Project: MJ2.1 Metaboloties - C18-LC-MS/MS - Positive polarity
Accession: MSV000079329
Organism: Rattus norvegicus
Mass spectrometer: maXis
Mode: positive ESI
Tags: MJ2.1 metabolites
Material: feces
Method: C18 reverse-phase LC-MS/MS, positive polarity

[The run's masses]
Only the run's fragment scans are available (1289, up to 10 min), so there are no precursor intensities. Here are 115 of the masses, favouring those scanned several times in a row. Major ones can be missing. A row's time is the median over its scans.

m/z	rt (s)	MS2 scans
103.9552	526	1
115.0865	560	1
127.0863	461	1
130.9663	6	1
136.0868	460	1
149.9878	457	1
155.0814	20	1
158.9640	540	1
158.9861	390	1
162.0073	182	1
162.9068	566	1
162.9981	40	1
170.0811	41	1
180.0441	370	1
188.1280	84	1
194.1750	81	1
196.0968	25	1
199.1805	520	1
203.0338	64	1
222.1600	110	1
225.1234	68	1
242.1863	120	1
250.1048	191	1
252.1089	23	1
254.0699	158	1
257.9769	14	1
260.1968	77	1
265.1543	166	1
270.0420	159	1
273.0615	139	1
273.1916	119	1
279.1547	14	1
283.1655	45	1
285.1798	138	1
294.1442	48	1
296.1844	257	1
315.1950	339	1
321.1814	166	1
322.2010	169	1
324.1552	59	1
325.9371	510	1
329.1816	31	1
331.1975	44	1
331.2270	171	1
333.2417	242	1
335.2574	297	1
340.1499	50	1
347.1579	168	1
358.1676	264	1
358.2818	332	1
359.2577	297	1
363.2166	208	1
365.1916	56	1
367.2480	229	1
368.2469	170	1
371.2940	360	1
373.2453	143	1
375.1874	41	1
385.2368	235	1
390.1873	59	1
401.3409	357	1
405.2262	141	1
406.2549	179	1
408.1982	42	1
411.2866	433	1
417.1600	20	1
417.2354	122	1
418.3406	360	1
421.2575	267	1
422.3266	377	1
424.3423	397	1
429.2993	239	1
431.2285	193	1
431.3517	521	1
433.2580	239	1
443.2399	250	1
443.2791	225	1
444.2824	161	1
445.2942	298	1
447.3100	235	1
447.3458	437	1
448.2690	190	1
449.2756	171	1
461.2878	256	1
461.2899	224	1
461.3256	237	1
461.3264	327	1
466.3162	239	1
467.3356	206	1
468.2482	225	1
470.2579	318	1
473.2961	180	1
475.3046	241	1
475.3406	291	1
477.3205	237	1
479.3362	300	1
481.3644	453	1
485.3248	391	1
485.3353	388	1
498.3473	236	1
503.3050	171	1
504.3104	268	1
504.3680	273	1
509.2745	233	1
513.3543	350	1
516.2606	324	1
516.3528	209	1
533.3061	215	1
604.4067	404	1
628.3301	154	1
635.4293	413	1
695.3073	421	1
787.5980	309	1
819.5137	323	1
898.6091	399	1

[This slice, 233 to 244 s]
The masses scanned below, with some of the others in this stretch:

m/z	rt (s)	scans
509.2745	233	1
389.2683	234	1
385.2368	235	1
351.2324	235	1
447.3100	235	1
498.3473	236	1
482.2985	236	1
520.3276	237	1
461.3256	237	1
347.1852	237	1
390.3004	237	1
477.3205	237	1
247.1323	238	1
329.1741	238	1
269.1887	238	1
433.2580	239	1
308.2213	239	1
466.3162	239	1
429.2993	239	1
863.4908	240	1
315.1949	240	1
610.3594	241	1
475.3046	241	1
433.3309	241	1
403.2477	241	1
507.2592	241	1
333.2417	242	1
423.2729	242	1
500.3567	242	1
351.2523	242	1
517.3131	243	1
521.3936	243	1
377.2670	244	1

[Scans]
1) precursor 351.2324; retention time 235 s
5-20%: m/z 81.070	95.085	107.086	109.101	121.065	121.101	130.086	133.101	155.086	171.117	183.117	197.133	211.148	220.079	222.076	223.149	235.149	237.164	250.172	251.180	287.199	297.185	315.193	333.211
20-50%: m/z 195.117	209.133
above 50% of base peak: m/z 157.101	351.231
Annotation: The ion is C24H31O2+.
Assigned peaks:
81.070 C6H9+
95.085 C7H11+
107.086 C8H11+
109.101 C8H13+
121.065 C8H9O+
121.101 C9H13+
133.101 C10H13+
155.086 C12H11+
157.101 C12H13+
171.117 C13H15+
183.117 C14H15+
195.117 C15H15+
197.133 C15H17+
209.133 C16H17+
211.148 C16H19+
223.149 C17H19+
235.149 C18H19+
237.164 C18H21+
251.180 C19H23+
297.185 C20H25O2+ (loss of C4H6)
351.231 C24H31O2+ (precursor)

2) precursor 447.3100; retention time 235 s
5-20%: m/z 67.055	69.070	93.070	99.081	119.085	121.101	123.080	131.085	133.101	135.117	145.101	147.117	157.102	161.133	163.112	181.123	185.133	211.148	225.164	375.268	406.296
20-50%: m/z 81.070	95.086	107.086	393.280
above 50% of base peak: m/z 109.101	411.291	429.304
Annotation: The ion is C27H43O5+.
Assigned peaks:
67.055 C5H7+
69.070 C5H9+
81.070 C6H9+
93.070 C7H9+
95.086 C7H11+
99.081 C6H11O+
107.086 C8H11+
109.101 C8H13+
119.085 C9H11+
121.101 C9H13+
123.080 C8H11O+
131.085 C10H11+
133.101 C10H13+
135.117 C10H15+
145.101 C11H13+
147.117 C11H15+
157.102 C12H13+
161.133 C12H17+
163.112 C11H15O+
181.123 C11H17O2+
185.133 C14H17+
211.148 C16H19+
225.164 C17H21+
375.268 C27H35O+
393.280 C27H37O2+ (loss of 3 H2O)
411.291 C27H39O3+ (loss of 2 H2O)

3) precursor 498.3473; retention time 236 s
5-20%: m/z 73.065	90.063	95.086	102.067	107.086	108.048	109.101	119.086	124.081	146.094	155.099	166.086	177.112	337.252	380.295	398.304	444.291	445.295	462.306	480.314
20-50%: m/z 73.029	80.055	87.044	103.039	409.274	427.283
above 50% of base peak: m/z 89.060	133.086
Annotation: Low-mass fragments fit 133.086 C6H13O3+, 119.086 C9H11+, 109.101 C8H13+, 107.086 C8H11+, 103.039 C4H7O3+, 95.086 C7H11+, 89.060 C4H9O2+, 87.044 C4H7O2+, 73.065 C4H9O+, 73.029 C3H5O2+. Possible markers: 133.086 (polyethylene glycol unit), 89.060 (polyethylene glycol unit). Formula: undetermined. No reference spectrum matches.

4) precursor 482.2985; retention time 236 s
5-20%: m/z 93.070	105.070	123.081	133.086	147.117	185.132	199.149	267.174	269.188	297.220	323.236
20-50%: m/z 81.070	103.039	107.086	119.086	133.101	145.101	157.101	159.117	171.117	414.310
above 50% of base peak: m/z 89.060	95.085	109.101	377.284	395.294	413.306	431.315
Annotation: Low-mass fragments fit 171.117 C13H15+, 159.117 C12H15+, 157.101 C12H13+, 147.117 C11H15+, 145.101 C11H13+, 133.101 C10H13+, 133.086 C6H13O3+, 123.081 C8H11O+, 119.086 C9H11+, 109.101 C8H13+, 107.086 C8H11+, 105.070 C8H9+, 103.039 C4H7O3+, 95.085 C7H11+, 93.070 C7H9+, 89.060 C4H9O2+, 81.070 C6H9+. Possible markers: 133.086 (polyethylene glycol unit), 89.060 (polyethylene glycol unit). Formula: undetermined. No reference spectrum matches.

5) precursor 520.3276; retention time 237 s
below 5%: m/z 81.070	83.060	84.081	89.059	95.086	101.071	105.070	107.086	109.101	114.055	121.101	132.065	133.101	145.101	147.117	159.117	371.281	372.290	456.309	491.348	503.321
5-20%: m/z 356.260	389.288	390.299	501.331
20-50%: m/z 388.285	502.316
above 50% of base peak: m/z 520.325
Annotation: Ion formula probably C29H46NO7+.
Assigned peaks:
81.070 C6H9+
84.081 C5H10N+
95.086 C7H11+
105.070 C8H9+
107.086 C8H11+
109.101 C8H13+
114.055 C5H8NO2+
121.101 C9H13+
132.065 C5H10NO3+
133.101 C10H13+
145.101 C11H13+
147.117 C11H15+
159.117 C12H15+
356.260 C23H34NO2+
371.281 C21H39O5+
372.290 C24H38NO2+
388.285 C24H38NO3+
389.288 C21H41O6+
390.299 C24H40NO3+
456.309 C28H42NO4+ (loss of CH2O2 + H2O)
502.316 C29H44NO6+ (loss of H2O)
520.325 C29H46NO7+ (precursor)

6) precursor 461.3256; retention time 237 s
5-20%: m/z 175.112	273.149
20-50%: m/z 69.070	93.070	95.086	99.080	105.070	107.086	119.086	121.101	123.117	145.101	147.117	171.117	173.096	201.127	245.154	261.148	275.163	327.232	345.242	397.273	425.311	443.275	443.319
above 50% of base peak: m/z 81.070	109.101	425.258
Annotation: The ion is C28H45O5+.
Assigned peaks:
69.070 C5H9+
81.070 C6H9+
93.070 C7H9+
95.086 C7H11+
99.080 C6H11O+
105.070 C8H9+
107.086 C8H11+
109.101 C8H13+
119.086 C9H11+
121.101 C9H13+
123.117 C9H15+
145.101 C11H13+
147.117 C11H15+
171.117 C13H15+
173.096 C12H13O+
175.112 C12H15O+
201.127 C14H17O+
245.154 C16H21O2+
261.148 C16H21O3+
273.149 C17H21O3+
275.163 C17H23O3+
327.232 C22H31O2+
345.242 C22H33O3+
397.273 C26H37O3+

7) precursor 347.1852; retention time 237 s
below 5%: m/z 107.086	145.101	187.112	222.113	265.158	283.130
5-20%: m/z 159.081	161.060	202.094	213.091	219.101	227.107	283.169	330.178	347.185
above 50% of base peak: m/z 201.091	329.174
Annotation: The ion is C20H27O5+.
Assigned peaks:
159.081 C11H11O+
161.060 C10H9O2+
187.112 C13H15O+
201.091 C13H13O2+
213.091 C14H13O2+
219.101 C13H15O3+
227.107 C15H15O2+
283.169 C19H23O2+ (loss of CH2O2 + H2O)
329.174 C20H25O4+ (loss of H2O)
347.185 C20H27O5+ (precursor)

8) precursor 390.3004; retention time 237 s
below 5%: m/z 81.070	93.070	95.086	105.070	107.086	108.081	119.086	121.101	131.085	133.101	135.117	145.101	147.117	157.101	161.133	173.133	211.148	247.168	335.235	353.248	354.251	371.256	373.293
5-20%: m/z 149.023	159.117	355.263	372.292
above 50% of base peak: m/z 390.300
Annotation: The ion is C24H40NO3+. Likely class: Steroids and steroid derivatives.
Assigned peaks:
81.070 C6H9+
93.070 C7H9+
95.086 C7H11+
105.070 C8H9+
107.086 C8H11+
108.081 C7H10N+
119.086 C9H11+
121.101 C9H13+
131.085 C10H11+
133.101 C10H13+
135.117 C10H15+
145.101 C11H13+
147.117 C11H15+
149.023 C8H5O3+
157.101 C12H13+
159.117 C12H15+
161.133 C12H17+
173.133 C13H17+
211.148 C16H19+
247.168 C16H23O2+
355.263 C24H35O2+ (loss of H2O + NH3)
390.300 C24H40NO3+ (precursor)

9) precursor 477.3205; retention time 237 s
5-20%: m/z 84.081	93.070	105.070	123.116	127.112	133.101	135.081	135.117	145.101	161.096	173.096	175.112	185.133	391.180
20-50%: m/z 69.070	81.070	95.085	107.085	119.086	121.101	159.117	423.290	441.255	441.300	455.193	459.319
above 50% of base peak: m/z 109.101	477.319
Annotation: Losses from the precursor: 2 H2O to 441.300, 3 H2O to 423.290. Low-mass fragments fit 159.117 C12H15+, 145.101 C11H13+, 135.117 C10H15+, 135.081 C9H11O+, 133.101 C10H13+, 123.116 C9H15+, 121.101 C9H13+, 119.086 C9H11+, 109.101 C8H13+, 107.085 C8H11+, 105.070 C8H9+, 95.085 C7H11+, 93.070 C7H9+, 84.081 C5H10N+, 81.070 C6H9+, 69.070 C5H9+. Possible markers: 84.081 (lysine or pipecolate immonium). Formula: undetermined. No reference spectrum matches.

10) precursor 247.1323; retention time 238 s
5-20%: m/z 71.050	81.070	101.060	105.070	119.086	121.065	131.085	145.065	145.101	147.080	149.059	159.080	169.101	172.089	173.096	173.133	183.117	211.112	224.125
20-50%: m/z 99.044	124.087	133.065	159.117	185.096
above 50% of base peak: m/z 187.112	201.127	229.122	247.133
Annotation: The ion is C15H19O3+.
Assigned peaks:
71.050 C4H7O+
81.070 C6H9+
99.044 C5H7O2+
101.060 C5H9O2+
105.070 C8H9+
119.086 C9H11+
121.065 C8H9O+
131.085 C10H11+
133.065 C9H9O+
145.065 C10H9O+
145.101 C11H13+
147.080 C10H11O+
149.059 C9H9O2+ (loss of C6H10O)
159.080 C11H11O+ (loss of C4H8O2)
159.117 C12H15+ (loss of C3H4O3)
169.101 C13H13+ (loss of C2H6O3)
172.089 C12H12O+•
173.096 C12H13O+ (loss of C3H6O2)
173.133 C13H17+ (loss of C2H2O3)
183.117 C14H15+ (loss of CH2O2 + H2O)
185.096 C13H13O+ (loss of C2H6O2)
187.112 C13H15O+ (loss of C2H4O2)
201.127 C14H17O+ (loss of CH2O2)
211.112 C15H15O+ (loss of 2 H2O)
229.122 C15H17O2+ (loss of H2O)
247.133 C15H19O3+ (precursor)

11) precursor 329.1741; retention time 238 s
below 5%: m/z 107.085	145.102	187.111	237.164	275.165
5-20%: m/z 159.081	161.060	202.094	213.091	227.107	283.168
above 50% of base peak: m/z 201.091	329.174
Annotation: Level 3: related to the [M+H]+ ion of 1,4a-dimethyl-9-oxo-7-propan-2-yl-3,4,10,10a-tetrahydro-2H-phenanthrene-1-carboxylic acid, CC(C)c1ccc2c(c1)C(=O)CC1C(C)(C(=O)O)CCCC21C, with +O -H2 (+13.9793 Da). Ion C20H25O4+, neutral C20H24O4. Likely change: CH2 oxidized to a carbonyl. The formula is firmer than the structure.
Assigned peaks:
107.085 C8H11+
161.060 C10H9O2+
187.111 C13H15O+
201.091 C13H13O2+
213.091 C14H13O2+
227.107 C15H15O2+
283.168 C19H23O2+ (loss of CH2O2)
329.174 C20H25O4+ (precursor)

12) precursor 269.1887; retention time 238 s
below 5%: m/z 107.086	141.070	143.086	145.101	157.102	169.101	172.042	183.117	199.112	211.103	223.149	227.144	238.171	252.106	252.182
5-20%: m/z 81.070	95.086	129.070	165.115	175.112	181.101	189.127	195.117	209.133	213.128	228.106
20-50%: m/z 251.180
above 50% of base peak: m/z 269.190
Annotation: The ion is C19H25O+. This scan alone may not settle the call.
Assigned peaks:
81.070 C6H9+
95.086 C7H11+
107.086 C8H11+
129.070 C10H9+
141.070 C11H9+
143.086 C11H11+
145.101 C11H13+
157.102 C12H13+
169.101 C13H13+
175.112 C12H15O+ (loss of C7H10)
181.101 C14H13+ (loss of C5H12O)
183.117 C14H15+ (loss of C5H10O)
189.127 C13H17O+ (loss of C6H8)
195.117 C15H15+ (loss of C4H10O)
199.112 C14H15O+ (loss of C5H10)
209.133 C16H17+ (loss of C3H8O)
213.128 C15H17O+ (loss of C4H8)
251.180 C19H23+ (loss of H2O)
269.190 C19H25O+ (precursor)

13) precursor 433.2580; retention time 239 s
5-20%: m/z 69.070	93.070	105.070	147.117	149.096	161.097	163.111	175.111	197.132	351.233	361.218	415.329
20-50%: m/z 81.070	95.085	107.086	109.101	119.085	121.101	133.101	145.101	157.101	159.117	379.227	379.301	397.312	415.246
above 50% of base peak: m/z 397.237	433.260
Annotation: The ion is C25H37O6+.
Assigned peaks:
69.070 C5H9+
81.070 C6H9+
93.070 C7H9+
95.085 C7H11+
105.070 C8H9+
107.086 C8H11+
109.101 C8H13+
119.085 C9H11+
121.101 C9H13+
133.101 C10H13+
145.101 C11H13+
147.117 C11H15+
149.096 C10H13O+
157.101 C12H13+
159.117 C12H15+
161.097 C11H13O+
163.111 C11H15O+
175.111 C12H15O+
197.132 C15H17+
351.233 C24H31O2+
361.218 C25H29O2+
379.227 C25H31O3+ (loss of 3 H2O)
397.237 C25H33O4+ (loss of 2 H2O)
433.260 C25H37O6+ (precursor)

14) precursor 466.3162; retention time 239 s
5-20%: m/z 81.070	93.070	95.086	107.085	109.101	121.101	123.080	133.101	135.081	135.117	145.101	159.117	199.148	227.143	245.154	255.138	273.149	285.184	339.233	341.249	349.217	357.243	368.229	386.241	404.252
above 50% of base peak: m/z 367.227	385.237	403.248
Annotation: Ion C26H44NO6+, likely [M+NH4]+ of C26H40O6; structure open.
Assigned peaks:
81.070 C6H9+
93.070 C7H9+
95.086 C7H11+
107.085 C8H11+
109.101 C8H13+
121.101 C9H13+
123.080 C8H11O+
133.101 C10H13+
135.081 C9H11O+
135.117 C10H15+
145.101 C11H13+
159.117 C12H15+
199.148 C15H19+
227.143 C16H19O+
245.154 C16H21O2+
255.138 C17H19O2+
339.233 C23H31O2+
341.249 C23H33O2+
349.217 C24H29O2+
357.243 C23H33O3+
367.227 C24H31O3+
385.237 C24H33O4+
403.248 C24H35O5+

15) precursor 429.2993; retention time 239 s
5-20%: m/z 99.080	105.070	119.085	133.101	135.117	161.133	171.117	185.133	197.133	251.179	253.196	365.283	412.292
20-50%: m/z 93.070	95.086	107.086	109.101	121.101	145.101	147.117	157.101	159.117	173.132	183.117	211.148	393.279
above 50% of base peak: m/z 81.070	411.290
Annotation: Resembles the [M+H-H2O]+ spectrum of Gitoxigenin (CC12CCC(O)CC1CCC1C2CCC2(C)C(C3=CC(=O)OC3)C(O)CC12O, m/z 373.2373); the precursor differs by +C4H8. That gives C27H41O4+. The formula is firmer than the structure.
Assigned peaks:
81.070 C6H9+
93.070 C7H9+
95.086 C7H11+
105.070 C8H9+
107.086 C8H11+
109.101 C8H13+
119.085 C9H11+
121.101 C9H13+
133.101 C10H13+
135.117 C10H15+
145.101 C11H13+
147.117 C11H15+
157.101 C12H13+
159.117 C12H15+
161.133 C12H17+
171.117 C13H15+
173.132 C13H17+
183.117 C14H15+
185.133 C14H17+
197.133 C15H17+
211.148 C16H19+
251.179 C19H23+
253.196 C19H25+
365.283 C26H37O+ (loss of CH2O2 + H2O)
393.279 C27H37O2+ (loss of 2 H2O)
411.290 C27H39O3+ (loss of H2O)

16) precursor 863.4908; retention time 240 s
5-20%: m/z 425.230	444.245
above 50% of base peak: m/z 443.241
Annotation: Ion formula probably C48H72NaO12+.

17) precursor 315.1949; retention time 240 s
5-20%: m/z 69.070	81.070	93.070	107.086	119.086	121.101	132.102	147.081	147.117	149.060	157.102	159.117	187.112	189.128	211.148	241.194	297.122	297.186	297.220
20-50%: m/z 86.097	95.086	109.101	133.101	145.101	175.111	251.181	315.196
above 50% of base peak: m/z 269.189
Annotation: Losses from the precursor: CH2O2 to 269.189. Low-mass fragments fit 159.117 C12H15+, 157.102 C12H13+, 147.117 C11H15+, 145.101 C11H13+, 133.101 C10H13+, 121.101 C9H13+, 119.086 C9H11+, 109.101 C8H13+, 107.086 C8H11+, 95.086 C7H11+, 93.070 C7H9+, 86.097 C5H12N+, 81.070 C6H9+, 69.070 C5H9+. Possible markers: 86.097 (leucine or isoleucine immonium). Formula: undetermined. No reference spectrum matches.

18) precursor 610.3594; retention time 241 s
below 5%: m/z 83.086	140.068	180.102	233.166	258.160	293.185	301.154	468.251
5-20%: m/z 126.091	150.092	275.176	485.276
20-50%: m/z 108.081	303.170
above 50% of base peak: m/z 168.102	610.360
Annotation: Tentatively Urobilinogen, CCC1=C(C)C(Cc2[nH]c(Cc3[nH]c(CC4NC(=O)C(C)=C4CC)c(C)c3CCC(=O)O)c(CCC(=O)O)c2C)NC1=O (C33H44N4O6, [M+NH4]+). Likely class: Tetrapyrroles and derivatives.
Assigned peaks:
108.081 C7H10N+
126.091 C7H12NO+
150.092 C9H12NO+
168.102 C9H14NO2+
180.102 C10H14NO2+
258.160 C15H20N3O+
275.176 C16H23N2O2+
293.185 C16H25N2O3+
301.154 C17H21N2O3+
303.170 C17H23N2O3+
485.276 C26H37N4O5+
610.360 C33H48N5O6+ (precursor)
Structure candidates for C33H44N4O6 [M+NH4]+, most likely first:
Urobilinogen, CCC1=C(C)C(Cc2[nH]c(Cc3[nH]c(CC4NC(=O)C(C)=C4CC)c(C)c3CCC(=O)O)c(CCC(=O)O)c2C)NC1=O: 67%
something else: 33%

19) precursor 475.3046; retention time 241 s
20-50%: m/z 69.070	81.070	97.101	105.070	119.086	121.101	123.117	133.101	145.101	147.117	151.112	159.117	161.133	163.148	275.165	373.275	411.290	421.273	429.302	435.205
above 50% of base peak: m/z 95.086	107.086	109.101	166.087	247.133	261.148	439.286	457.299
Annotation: The ion is C28H43O6+.
Assigned peaks:
69.070 C5H9+
81.070 C6H9+
95.086 C7H11+
97.101 C7H13+
105.070 C8H9+
107.086 C8H11+
109.101 C8H13+
119.086 C9H11+
121.101 C9H13+
123.117 C9H15+
133.101 C10H13+
145.101 C11H13+
147.117 C11H15+
151.112 C10H15O+
159.117 C12H15+
161.133 C12H17+
163.148 C12H19+
247.133 C15H19O3+
261.148 C16H21O3+
275.165 C17H23O3+
373.275 C24H37O3+
411.290 C27H39O3+ (loss of CH2O2 + H2O)
421.273 C28H37O3+ (loss of 3 H2O)
429.302 C27H41O4+ (loss of CH2O2)
439.286 C28H39O4+ (loss of 2 H2O)

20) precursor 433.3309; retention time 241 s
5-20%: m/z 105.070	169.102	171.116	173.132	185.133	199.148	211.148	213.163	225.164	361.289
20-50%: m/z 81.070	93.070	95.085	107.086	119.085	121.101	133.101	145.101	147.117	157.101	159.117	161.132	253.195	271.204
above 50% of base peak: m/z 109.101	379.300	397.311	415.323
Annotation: The ion is C27H45O4+.
Assigned peaks:
81.070 C6H9+
93.070 C7H9+
95.085 C7H11+
105.070 C8H9+
107.086 C8H11+
109.101 C8H13+
119.085 C9H11+
121.101 C9H13+
133.101 C10H13+
145.101 C11H13+
147.117 C11H15+
157.101 C12H13+
159.117 C12H15+
161.132 C12H17+
169.102 C13H13+
171.116 C13H15+
173.132 C13H17+
185.133 C14H17+
199.148 C15H19+
211.148 C16H19+
213.163 C16H21+
225.164 C17H21+
361.289 C27H37+
379.300 C27H39O+ (loss of 3 H2O)
397.311 C27H41O2+ (loss of 2 H2O)

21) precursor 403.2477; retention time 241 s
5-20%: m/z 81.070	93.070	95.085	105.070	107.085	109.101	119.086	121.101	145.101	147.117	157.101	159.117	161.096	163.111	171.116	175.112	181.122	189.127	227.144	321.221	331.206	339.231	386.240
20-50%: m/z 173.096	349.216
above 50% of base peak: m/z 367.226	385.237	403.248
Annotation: The ion is C24H35O5+.
Assigned peaks:
81.070 C6H9+
93.070 C7H9+
95.085 C7H11+
105.070 C8H9+
107.085 C8H11+
109.101 C8H13+
119.086 C9H11+
121.101 C9H13+
145.101 C11H13+
147.117 C11H15+
157.101 C12H13+
159.117 C12H15+
161.096 C11H13O+
163.111 C11H15O+
171.116 C13H15+
173.096 C12H13O+
175.112 C12H15O+
181.122 C11H17O2+
189.127 C13H17O+
227.144 C16H19O+
321.221 C23H29O+
331.206 C24H27O+
339.231 C23H31O2+ (loss of CH2O2 + H2O)
349.216 C24H29O2+ (loss of 3 H2O)
367.226 C24H31O3+ (loss of 2 H2O)
385.237 C24H33O4+ (loss of H2O)
403.248 C24H35O5+ (precursor)

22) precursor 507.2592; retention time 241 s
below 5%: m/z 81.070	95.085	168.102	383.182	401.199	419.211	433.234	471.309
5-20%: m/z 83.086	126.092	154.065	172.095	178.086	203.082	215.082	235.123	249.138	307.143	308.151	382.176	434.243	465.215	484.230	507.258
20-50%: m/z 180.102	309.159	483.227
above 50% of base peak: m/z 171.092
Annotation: Ion formula probably C28H35N4O5+.
Assigned peaks:
81.070 C6H9+
83.086 C6H11+
95.085 C7H11+
126.092 C7H12NO+
154.065 C11H8N+
171.092 C11H11N2+
178.086 C10H12NO2+
180.102 C10H14NO2+
203.082 C11H11N2O2+
215.082 C12H11N2O2+
235.123 C16H15N2+
249.138 C17H17N2+
307.143 C19H19N2O2+
308.151 C19H20N2O2+•
309.159 C19H21N2O2+
382.176 C21H24N3O4+
434.243 C26H32N3O3+ (loss of C2H3NO2)
465.215 C25H29N4O5+ (loss of C3H6)
507.258 C28H35N4O5+ (precursor)

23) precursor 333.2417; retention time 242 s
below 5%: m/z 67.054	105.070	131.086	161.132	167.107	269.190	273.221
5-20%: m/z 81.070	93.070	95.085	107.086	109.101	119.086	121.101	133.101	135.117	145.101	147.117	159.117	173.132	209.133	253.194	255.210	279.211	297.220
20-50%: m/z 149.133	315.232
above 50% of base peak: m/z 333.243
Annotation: The ion is C21H33O3+. Likely class: Steroids and steroid derivatives.
Assigned peaks:
67.054 C5H7+
81.070 C6H9+
93.070 C7H9+
95.085 C7H11+
105.070 C8H9+
107.086 C8H11+
109.101 C8H13+
119.086 C9H11+
121.101 C9H13+
131.086 C10H11+
133.101 C10H13+
135.117 C10H15+
145.101 C11H13+
147.117 C11H15+
149.133 C11H17+
159.117 C12H15+
161.132 C12H17+
167.107 C10H15O2+
173.132 C13H17+
253.194 C19H25+
255.210 C19H27+ (loss of C2H6O3)
269.190 C19H25O+
273.221 C19H29O+ (loss of C2H4O2)
279.211 C21H27+ (loss of 3 H2O)
297.220 C21H29O+ (loss of 2 H2O)
315.232 C21H31O2+ (loss of H2O)
333.243 C21H33O3+ (precursor)

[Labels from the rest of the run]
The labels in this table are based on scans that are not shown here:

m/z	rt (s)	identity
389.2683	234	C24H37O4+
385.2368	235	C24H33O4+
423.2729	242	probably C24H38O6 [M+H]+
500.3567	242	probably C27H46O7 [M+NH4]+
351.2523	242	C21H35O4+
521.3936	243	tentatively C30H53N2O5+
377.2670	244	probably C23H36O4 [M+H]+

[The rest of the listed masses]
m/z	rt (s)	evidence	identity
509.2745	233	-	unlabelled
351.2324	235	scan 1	C24H31O2+
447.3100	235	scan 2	C27H43O5+
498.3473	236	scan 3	unlabelled
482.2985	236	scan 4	unlabelled
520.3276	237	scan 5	tentatively C29H46NO7+
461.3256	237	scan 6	C28H45O5+
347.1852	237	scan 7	C20H27O5+
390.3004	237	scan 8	C24H40NO3+
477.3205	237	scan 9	unlabelled
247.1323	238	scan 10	C15H19O3+
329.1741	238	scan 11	probably C20H24O4 [M+H]+
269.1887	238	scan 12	probably C19H25O+
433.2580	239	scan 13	C25H37O6+
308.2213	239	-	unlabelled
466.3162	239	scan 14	probably C26H40O6 [M+NH4]+
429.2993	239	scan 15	C27H41O4+
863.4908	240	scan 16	tentatively C48H72NaO12+
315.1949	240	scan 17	unlabelled
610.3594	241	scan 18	tentatively Urobilinogen, C33H44N4O6 [M+NH4]+
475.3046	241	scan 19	C28H43O6+
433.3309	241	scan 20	C27H45O4+
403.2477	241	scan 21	C24H35O5+
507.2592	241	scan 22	tentatively C28H35N4O5+
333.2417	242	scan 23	C21H33O3+
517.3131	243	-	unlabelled